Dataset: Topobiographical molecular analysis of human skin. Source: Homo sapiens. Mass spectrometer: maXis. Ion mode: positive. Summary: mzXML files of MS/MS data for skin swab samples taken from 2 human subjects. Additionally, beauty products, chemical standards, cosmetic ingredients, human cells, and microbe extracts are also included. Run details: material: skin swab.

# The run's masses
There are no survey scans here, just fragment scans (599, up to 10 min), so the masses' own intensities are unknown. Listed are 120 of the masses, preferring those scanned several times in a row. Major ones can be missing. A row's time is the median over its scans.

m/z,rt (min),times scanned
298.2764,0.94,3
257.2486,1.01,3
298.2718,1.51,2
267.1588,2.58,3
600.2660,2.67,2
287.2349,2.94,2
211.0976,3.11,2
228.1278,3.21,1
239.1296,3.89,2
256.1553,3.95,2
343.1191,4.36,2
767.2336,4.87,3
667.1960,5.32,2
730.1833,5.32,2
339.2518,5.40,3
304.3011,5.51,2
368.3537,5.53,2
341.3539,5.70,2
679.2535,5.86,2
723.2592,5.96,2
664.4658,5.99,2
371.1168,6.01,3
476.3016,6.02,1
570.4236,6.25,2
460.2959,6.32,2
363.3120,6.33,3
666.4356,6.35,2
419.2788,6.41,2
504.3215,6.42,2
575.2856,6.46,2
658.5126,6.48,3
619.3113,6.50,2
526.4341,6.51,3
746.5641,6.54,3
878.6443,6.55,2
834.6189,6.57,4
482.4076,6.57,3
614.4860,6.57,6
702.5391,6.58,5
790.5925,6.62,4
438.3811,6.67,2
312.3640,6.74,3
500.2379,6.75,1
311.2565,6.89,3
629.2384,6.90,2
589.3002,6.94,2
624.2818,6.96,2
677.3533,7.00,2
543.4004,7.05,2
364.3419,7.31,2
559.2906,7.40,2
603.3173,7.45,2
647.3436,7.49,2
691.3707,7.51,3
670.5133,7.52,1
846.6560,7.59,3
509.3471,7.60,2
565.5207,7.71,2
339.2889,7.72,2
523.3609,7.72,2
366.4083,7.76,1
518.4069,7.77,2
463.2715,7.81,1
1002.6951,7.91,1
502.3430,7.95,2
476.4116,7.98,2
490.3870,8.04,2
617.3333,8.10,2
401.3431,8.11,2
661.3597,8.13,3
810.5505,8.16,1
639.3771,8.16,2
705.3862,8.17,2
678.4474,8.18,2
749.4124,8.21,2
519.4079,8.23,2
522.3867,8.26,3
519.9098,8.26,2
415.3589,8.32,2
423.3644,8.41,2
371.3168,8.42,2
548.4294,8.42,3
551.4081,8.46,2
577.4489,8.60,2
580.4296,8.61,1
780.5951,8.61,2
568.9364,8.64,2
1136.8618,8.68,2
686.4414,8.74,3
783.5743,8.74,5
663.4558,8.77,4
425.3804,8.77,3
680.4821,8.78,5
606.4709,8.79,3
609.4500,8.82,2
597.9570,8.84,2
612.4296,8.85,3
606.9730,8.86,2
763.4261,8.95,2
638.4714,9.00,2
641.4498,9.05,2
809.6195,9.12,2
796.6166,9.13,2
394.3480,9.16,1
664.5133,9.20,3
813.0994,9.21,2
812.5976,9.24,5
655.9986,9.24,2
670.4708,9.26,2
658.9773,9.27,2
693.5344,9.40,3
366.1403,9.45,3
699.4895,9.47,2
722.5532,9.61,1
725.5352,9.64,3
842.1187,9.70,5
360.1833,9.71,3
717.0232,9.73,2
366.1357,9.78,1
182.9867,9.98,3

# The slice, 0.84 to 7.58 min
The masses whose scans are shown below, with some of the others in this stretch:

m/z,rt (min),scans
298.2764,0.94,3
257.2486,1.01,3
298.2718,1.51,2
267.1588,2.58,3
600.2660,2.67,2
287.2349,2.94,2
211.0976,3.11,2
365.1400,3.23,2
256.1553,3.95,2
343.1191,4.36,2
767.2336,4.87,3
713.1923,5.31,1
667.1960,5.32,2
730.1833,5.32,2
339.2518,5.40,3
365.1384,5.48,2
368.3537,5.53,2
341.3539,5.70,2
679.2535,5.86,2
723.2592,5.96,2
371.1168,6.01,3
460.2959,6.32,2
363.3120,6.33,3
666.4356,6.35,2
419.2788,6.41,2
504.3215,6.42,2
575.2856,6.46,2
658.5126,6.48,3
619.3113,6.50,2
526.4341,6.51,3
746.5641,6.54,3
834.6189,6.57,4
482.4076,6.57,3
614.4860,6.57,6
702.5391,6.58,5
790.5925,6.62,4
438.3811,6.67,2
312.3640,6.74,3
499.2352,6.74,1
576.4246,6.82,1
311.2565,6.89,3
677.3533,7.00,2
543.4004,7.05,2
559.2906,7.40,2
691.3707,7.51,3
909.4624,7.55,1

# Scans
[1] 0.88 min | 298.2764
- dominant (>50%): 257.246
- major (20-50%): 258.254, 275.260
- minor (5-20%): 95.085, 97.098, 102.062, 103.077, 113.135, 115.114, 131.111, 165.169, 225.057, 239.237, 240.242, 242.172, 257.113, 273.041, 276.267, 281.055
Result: Best ion formula, uncertain: C18H36NO2+. This scan alone may not settle the call. Estimated probability 0.75.
Assigned peaks: 95.085 C7H11+; 103.077 C5H11O2+; 239.237 C16H31O+ loss of C2H5NO; 257.246 C16H33O2+ loss of C2H3N

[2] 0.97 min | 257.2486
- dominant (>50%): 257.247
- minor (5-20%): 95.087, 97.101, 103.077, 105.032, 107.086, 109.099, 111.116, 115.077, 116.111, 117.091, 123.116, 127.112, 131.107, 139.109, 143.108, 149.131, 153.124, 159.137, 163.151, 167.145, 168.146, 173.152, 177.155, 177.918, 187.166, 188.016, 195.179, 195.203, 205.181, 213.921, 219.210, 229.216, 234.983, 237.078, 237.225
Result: Best ion formula, uncertain: C16H33O2+.

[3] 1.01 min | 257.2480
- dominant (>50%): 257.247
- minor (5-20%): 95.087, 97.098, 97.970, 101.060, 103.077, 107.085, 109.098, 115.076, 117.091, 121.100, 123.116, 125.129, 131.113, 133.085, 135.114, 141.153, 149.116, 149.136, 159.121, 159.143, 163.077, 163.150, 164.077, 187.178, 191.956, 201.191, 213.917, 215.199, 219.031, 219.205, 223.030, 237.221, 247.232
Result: Best ion formula, uncertain: C16H33O2+.

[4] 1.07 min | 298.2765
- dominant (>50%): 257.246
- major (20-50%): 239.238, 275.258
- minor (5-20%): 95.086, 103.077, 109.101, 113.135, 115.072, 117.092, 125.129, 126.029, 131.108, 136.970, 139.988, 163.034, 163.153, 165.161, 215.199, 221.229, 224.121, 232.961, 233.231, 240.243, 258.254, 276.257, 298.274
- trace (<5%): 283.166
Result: Best ion formula, uncertain: C18H36NO2+. This scan alone may not settle the call. Estimated probability 0.74.
Assigned peaks: 95.086 C7H11+; 109.101 C8H13+; 117.092 C6H13O2+; 165.161 C12H21+; 215.199 C13H27O2+ loss of C5H9N; 239.238 C16H31O+ loss of C2H5NO; 257.246 C16H33O2+ loss of C2H3N; 298.274 C18H36NO2+ precursor

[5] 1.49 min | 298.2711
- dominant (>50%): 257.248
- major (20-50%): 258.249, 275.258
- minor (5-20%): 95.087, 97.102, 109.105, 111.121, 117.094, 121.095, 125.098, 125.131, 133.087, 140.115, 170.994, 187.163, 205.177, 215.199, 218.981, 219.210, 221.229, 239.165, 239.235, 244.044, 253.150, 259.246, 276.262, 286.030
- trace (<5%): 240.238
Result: Best ion formula, uncertain: C18H36NO2+. This scan alone may not settle the call. Estimated probability 0.77.
Assigned peaks: 97.102 C7H13+; 125.131 C9H17+; 215.199 C13H27O2+ loss of C5H9N; 219.210 C16H27+; 239.235 C16H31O+ loss of C2H5NO; 257.248 C16H33O2+ loss of C2H3N

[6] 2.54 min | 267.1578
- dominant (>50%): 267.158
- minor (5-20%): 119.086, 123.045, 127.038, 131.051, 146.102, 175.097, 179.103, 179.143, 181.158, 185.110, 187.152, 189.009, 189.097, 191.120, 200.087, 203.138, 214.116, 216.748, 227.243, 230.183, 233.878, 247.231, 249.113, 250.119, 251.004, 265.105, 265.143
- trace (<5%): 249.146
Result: Best ion formula, uncertain: C15H23O4+. This scan alone may not settle the call.

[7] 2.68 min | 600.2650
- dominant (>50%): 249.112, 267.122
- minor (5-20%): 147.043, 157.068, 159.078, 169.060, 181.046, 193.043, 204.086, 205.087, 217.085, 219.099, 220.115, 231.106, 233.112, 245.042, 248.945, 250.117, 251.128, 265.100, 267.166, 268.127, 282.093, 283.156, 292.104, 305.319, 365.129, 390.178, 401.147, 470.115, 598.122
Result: [M+NH4]+ of C28H38O13; probably Lyoniresinol 9'-glucoside, COc1cc(C2c3c(cc(OC)c(O)c3OC)CC(CO)C2COC2OC(CO)C(O)C(O)C2O)cc(OC)c1O or a near isomer. Estimated probability 0.90.
Assigned peaks: 147.043 C9H7O2+; 159.078 C11H11O+; 181.046 C9H9O4+; 204.086 C8H14NO5+; 217.085 C13H13O3+; 219.099 C13H15O3+; 220.115 C9H18NO5+; 245.042 C13H9O5+; 249.112 C14H17O4+; 251.128 C14H19O4+; 265.100 C21H13+; 267.122 C14H19O5+; 292.104 C11H18NO8+; 365.129 C11H25O13+; 390.178 C17H28NO9+; 401.147 C18H25O10+
Chance of each structure for C28H38O13 [M+NH4]+: Lyoniresinol 9'-glucoside, COc1cc(C2c3c(cc(OC)c(O)c3OC)CC(CO)C2COC2OC(CO)C(O)C(O)C2O)cc(OC)c1O 0.32; Lyoniresinol 9-glucoside, COc1cc(C2c3c(cc(OC)c(O)c3OC)CC(COC3OC(CO)C(O)C(O)C3O)C2CO)cc(OC)c1O 0.24; COc1cc(C2c3c(cc(OC)c(OC)c3O)CC(COC3OC(CO)C(O)C(O)C3O)C2CO)cc(O)c1OC 0.12; COc1cc(C2c3c(cc(OC)c(OC)c3O)CC(CO)C2COC2OC(CO)C(O)C(O)C2O)cc(OC)c1O 0.07; not listed 0.25

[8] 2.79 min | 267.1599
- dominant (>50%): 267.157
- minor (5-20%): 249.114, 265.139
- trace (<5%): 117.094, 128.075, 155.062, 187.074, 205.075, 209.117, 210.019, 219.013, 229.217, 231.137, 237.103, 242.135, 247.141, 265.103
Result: Best ion formula, uncertain: C15H23O4+. This scan alone may not settle the call.

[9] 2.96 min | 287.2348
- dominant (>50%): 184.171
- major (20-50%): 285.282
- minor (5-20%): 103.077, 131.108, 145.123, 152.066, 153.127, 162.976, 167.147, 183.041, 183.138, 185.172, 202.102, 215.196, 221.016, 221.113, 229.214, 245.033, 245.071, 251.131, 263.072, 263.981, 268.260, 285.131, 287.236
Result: Best ion formula, uncertain: C15H31N2O3+. This scan alone may not settle the call. Estimated probability 0.69.
Assigned peaks: 103.077 C5H11O2+; 145.123 C8H17O2+; 153.127 C10H17O+; 183.138 C11H19O2+; 184.171 C11H22NO+; 229.214 C14H29O2+ loss of CH2N2O
Chance of each structure for C15H30N2O3 [M+H]+: carboxymethyl-dimethyl-[3-(octanoylamino)propyl]azanium, CCCCCCCC(=O)NCCC[N+](C)(C)CC(=O)[O-] 0.29; not listed 0.71

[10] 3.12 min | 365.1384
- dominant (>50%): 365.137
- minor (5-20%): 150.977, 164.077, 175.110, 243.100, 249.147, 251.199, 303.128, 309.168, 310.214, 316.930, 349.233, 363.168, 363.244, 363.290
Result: Composition C20H22NaO5+; not identified further. Another ion of the same compound would help confirm this.

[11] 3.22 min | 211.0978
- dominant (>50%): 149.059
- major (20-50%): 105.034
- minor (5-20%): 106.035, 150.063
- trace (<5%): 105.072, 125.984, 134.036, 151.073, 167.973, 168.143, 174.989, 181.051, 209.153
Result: [M+H]+ of C11H14O4, probably 2-(2-Hydroxyethoxy)ethyl benzoate, O=C(OCCOCCO)c1ccccc1. Estimated probability 0.75. Likely class: Benzene and substituted derivatives.
Assigned peaks: 105.034 C7H5O+ benzoyl; 149.059 C9H9O2+ (piece *CCOC(=O)c1ccccc1)
Chance of each structure for C11H14O4 [M+H]+: 2-(2-Hydroxyethoxy)ethyl benzoate, O=C(OCCOCCO)c1ccccc1 0.75; not listed 0.25

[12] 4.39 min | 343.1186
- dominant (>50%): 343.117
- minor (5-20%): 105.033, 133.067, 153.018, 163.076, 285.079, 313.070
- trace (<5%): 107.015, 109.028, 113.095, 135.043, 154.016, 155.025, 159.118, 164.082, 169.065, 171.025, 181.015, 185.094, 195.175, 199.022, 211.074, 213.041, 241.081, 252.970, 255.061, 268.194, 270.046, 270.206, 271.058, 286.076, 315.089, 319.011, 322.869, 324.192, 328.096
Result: [M+H]+ of C19H18O6; probably 6-Demethoxytangeretin, COc1ccc(-c2cc(=O)c3c(OC)cc(OC)c(OC)c3o2)cc1 or a near isomer.

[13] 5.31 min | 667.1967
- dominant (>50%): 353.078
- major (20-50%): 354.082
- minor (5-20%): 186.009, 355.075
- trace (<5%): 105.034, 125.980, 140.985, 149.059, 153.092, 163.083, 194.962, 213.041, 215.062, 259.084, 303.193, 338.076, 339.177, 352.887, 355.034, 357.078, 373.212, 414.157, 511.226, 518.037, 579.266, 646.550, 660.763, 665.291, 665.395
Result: Best ion formula, uncertain: C32H36NaO14+. This scan alone may not settle the call. Estimated probability 0.66.

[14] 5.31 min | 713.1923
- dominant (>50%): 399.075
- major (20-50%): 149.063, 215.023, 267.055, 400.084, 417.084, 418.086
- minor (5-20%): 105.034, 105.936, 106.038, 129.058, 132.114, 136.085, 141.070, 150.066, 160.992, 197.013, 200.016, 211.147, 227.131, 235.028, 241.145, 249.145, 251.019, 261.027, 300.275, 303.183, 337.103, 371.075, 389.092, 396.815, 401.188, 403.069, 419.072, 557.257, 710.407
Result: Best ion formula, uncertain: C31H37O19+. Estimated probability 0.56.
Assigned peaks: 105.034 C7H5O+; 141.070 C11H9+; 211.147 C16H19+; 249.145 C15H21O3+; 251.019 C11H7O7+; 371.075 C19H15O8+; 399.075 C13H19O14+; 403.069 C12H19O15+

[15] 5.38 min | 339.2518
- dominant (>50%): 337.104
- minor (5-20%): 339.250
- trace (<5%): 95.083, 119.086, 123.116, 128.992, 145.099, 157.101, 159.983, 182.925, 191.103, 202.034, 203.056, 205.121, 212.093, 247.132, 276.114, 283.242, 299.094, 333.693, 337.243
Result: Best ion formula, uncertain: C18H36NaO4+. This scan alone may not settle the call. Much of the strong signal is not assigned to this ion.

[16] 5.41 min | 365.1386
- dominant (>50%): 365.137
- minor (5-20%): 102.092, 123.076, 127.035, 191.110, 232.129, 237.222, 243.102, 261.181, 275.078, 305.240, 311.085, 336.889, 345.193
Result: Best ion formula, uncertain: C20H22NaO5+. Another ion of the same compound would help confirm this.

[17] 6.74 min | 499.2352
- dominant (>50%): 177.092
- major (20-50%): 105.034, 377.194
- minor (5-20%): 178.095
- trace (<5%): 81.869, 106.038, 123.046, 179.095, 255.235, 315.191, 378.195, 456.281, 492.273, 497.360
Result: Best ion formula, uncertain: C28H35O8+. Estimated probability 0.68.
Assigned peaks: 105.034 C7H5O+; 177.092 C11H13O2+; 377.194 C21H29O6+

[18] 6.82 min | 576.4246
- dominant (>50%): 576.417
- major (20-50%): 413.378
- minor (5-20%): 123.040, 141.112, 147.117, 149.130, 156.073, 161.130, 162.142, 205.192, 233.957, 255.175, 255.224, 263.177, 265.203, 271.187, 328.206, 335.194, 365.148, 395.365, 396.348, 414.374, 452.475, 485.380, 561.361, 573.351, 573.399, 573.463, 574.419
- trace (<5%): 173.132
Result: Best ion formula, uncertain: C34H58NO6+. Estimated probability 0.54.
Assigned peaks: 147.117 C11H15+; 149.130 C11H17+; 173.132 C13H17+; 205.192 C15H25+; 255.175 C18H23O+; 263.177 C20H23+; 271.187 C15H27O4+; 395.365 C29H47+; 396.348 C24H46NO3+; 413.378 C29H49O+; 414.374 C28H48NO+; 485.380 C28H53O6+ loss of C6H5N; 576.417 C34H58NO6+ precursor

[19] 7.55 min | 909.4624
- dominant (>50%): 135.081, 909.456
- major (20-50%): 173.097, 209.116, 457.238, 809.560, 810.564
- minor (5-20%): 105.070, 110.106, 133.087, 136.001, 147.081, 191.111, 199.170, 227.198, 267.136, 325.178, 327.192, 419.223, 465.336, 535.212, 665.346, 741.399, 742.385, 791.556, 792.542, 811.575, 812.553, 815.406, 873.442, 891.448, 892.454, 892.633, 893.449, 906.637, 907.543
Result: Best ion formula, uncertain: C57H65O10+. Estimated probability 0.57.
Assigned peaks: 105.070 C8H9+; 135.081 C9H11O+; 147.081 C10H11O+; 173.097 C12H13O+; 199.170 C12H23O2+; 209.116 C12H17O3+; 227.198 C14H27O2+; 267.136 C18H19O2+; 325.178 C21H25O3+; 327.192 C21H27O3+; 535.212 C34H31O6+; 665.346 C42H49O7+; 815.406 C51H59O9+ loss of C6H6O; 891.448 C57H63O9+ loss of H2O; 909.456 C57H65O10+ precursor
Chance of each structure for C57H64O10 [M+H]+: CC(C)(c1ccc(OCC(O)COc2ccc(C(C)(C)c3ccc(OCC4CO4)cc3)cc2)cc1)c1ccc(OCC(O)COc2ccc(C(C)(C)c3ccc(OCC4CO4)cc3)cc2)cc1 0.38; not listed 0.62

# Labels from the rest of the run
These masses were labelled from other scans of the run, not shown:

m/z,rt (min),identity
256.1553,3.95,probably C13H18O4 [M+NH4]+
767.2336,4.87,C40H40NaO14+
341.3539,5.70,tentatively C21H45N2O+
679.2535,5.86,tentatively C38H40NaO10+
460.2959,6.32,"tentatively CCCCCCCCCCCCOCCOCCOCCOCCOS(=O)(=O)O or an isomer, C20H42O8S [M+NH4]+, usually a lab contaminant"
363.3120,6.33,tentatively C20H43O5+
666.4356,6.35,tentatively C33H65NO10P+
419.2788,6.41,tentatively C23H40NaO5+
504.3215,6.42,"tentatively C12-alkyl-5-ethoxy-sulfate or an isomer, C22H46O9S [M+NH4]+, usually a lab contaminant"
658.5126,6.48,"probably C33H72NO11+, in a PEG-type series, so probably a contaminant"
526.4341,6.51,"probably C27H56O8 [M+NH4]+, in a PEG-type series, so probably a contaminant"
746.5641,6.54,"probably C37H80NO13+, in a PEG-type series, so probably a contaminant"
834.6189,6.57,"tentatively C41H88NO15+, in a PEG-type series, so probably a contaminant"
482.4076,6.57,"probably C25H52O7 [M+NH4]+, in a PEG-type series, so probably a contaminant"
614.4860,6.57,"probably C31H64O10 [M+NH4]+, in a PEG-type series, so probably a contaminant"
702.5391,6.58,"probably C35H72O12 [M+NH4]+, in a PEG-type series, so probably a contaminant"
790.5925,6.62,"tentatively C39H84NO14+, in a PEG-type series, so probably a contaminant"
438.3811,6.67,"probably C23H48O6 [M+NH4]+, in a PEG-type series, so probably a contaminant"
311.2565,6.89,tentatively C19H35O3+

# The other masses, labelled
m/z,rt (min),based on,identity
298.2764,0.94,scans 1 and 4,tentatively C18H36NO2+
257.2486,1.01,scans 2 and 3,tentatively C16H33O2+
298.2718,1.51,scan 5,tentatively C18H36NO2+
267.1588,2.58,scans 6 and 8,tentatively C15H23O4+
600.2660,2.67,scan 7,"likely Lyoniresinol 9'-glucoside or an isomer, C28H38O13 [M+NH4]+"
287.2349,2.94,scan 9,tentatively C15H31N2O3+
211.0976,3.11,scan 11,"likely 2-(2-Hydroxyethoxy)ethyl benzoate, C11H14O4 [M+H]+, usually a lab contaminant"
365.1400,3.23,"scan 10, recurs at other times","probably C20H22NaO5+ (perhaps background, or a peak's tail)"
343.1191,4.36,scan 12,"likely 6-Demethoxytangeretin or an isomer, C19H18O6 [M+H]+"
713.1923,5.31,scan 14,tentatively C31H37O19+
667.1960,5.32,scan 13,tentatively C32H36NaO14+
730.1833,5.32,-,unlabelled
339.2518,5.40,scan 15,tentatively C18H36NaO4+ (the spectrum may be mixed)
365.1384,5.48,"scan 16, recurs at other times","tentatively C20H22NaO5+ (perhaps background, or a peak's tail)"
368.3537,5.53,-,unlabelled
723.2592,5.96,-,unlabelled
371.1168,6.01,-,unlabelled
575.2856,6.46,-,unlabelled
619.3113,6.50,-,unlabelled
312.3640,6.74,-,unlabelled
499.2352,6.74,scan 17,tentatively C28H35O8+
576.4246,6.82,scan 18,tentatively C34H58NO6+
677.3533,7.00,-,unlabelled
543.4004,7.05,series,"probably a PEG-type polymer or detergent, in a series with steps of C2H4O"
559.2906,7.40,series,"probably a PEG-type polymer or detergent, in a series with steps of C2H4O"
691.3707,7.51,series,"probably a PEG-type polymer or detergent, in a series with steps of C2H4O"
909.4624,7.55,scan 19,tentatively C57H65O10+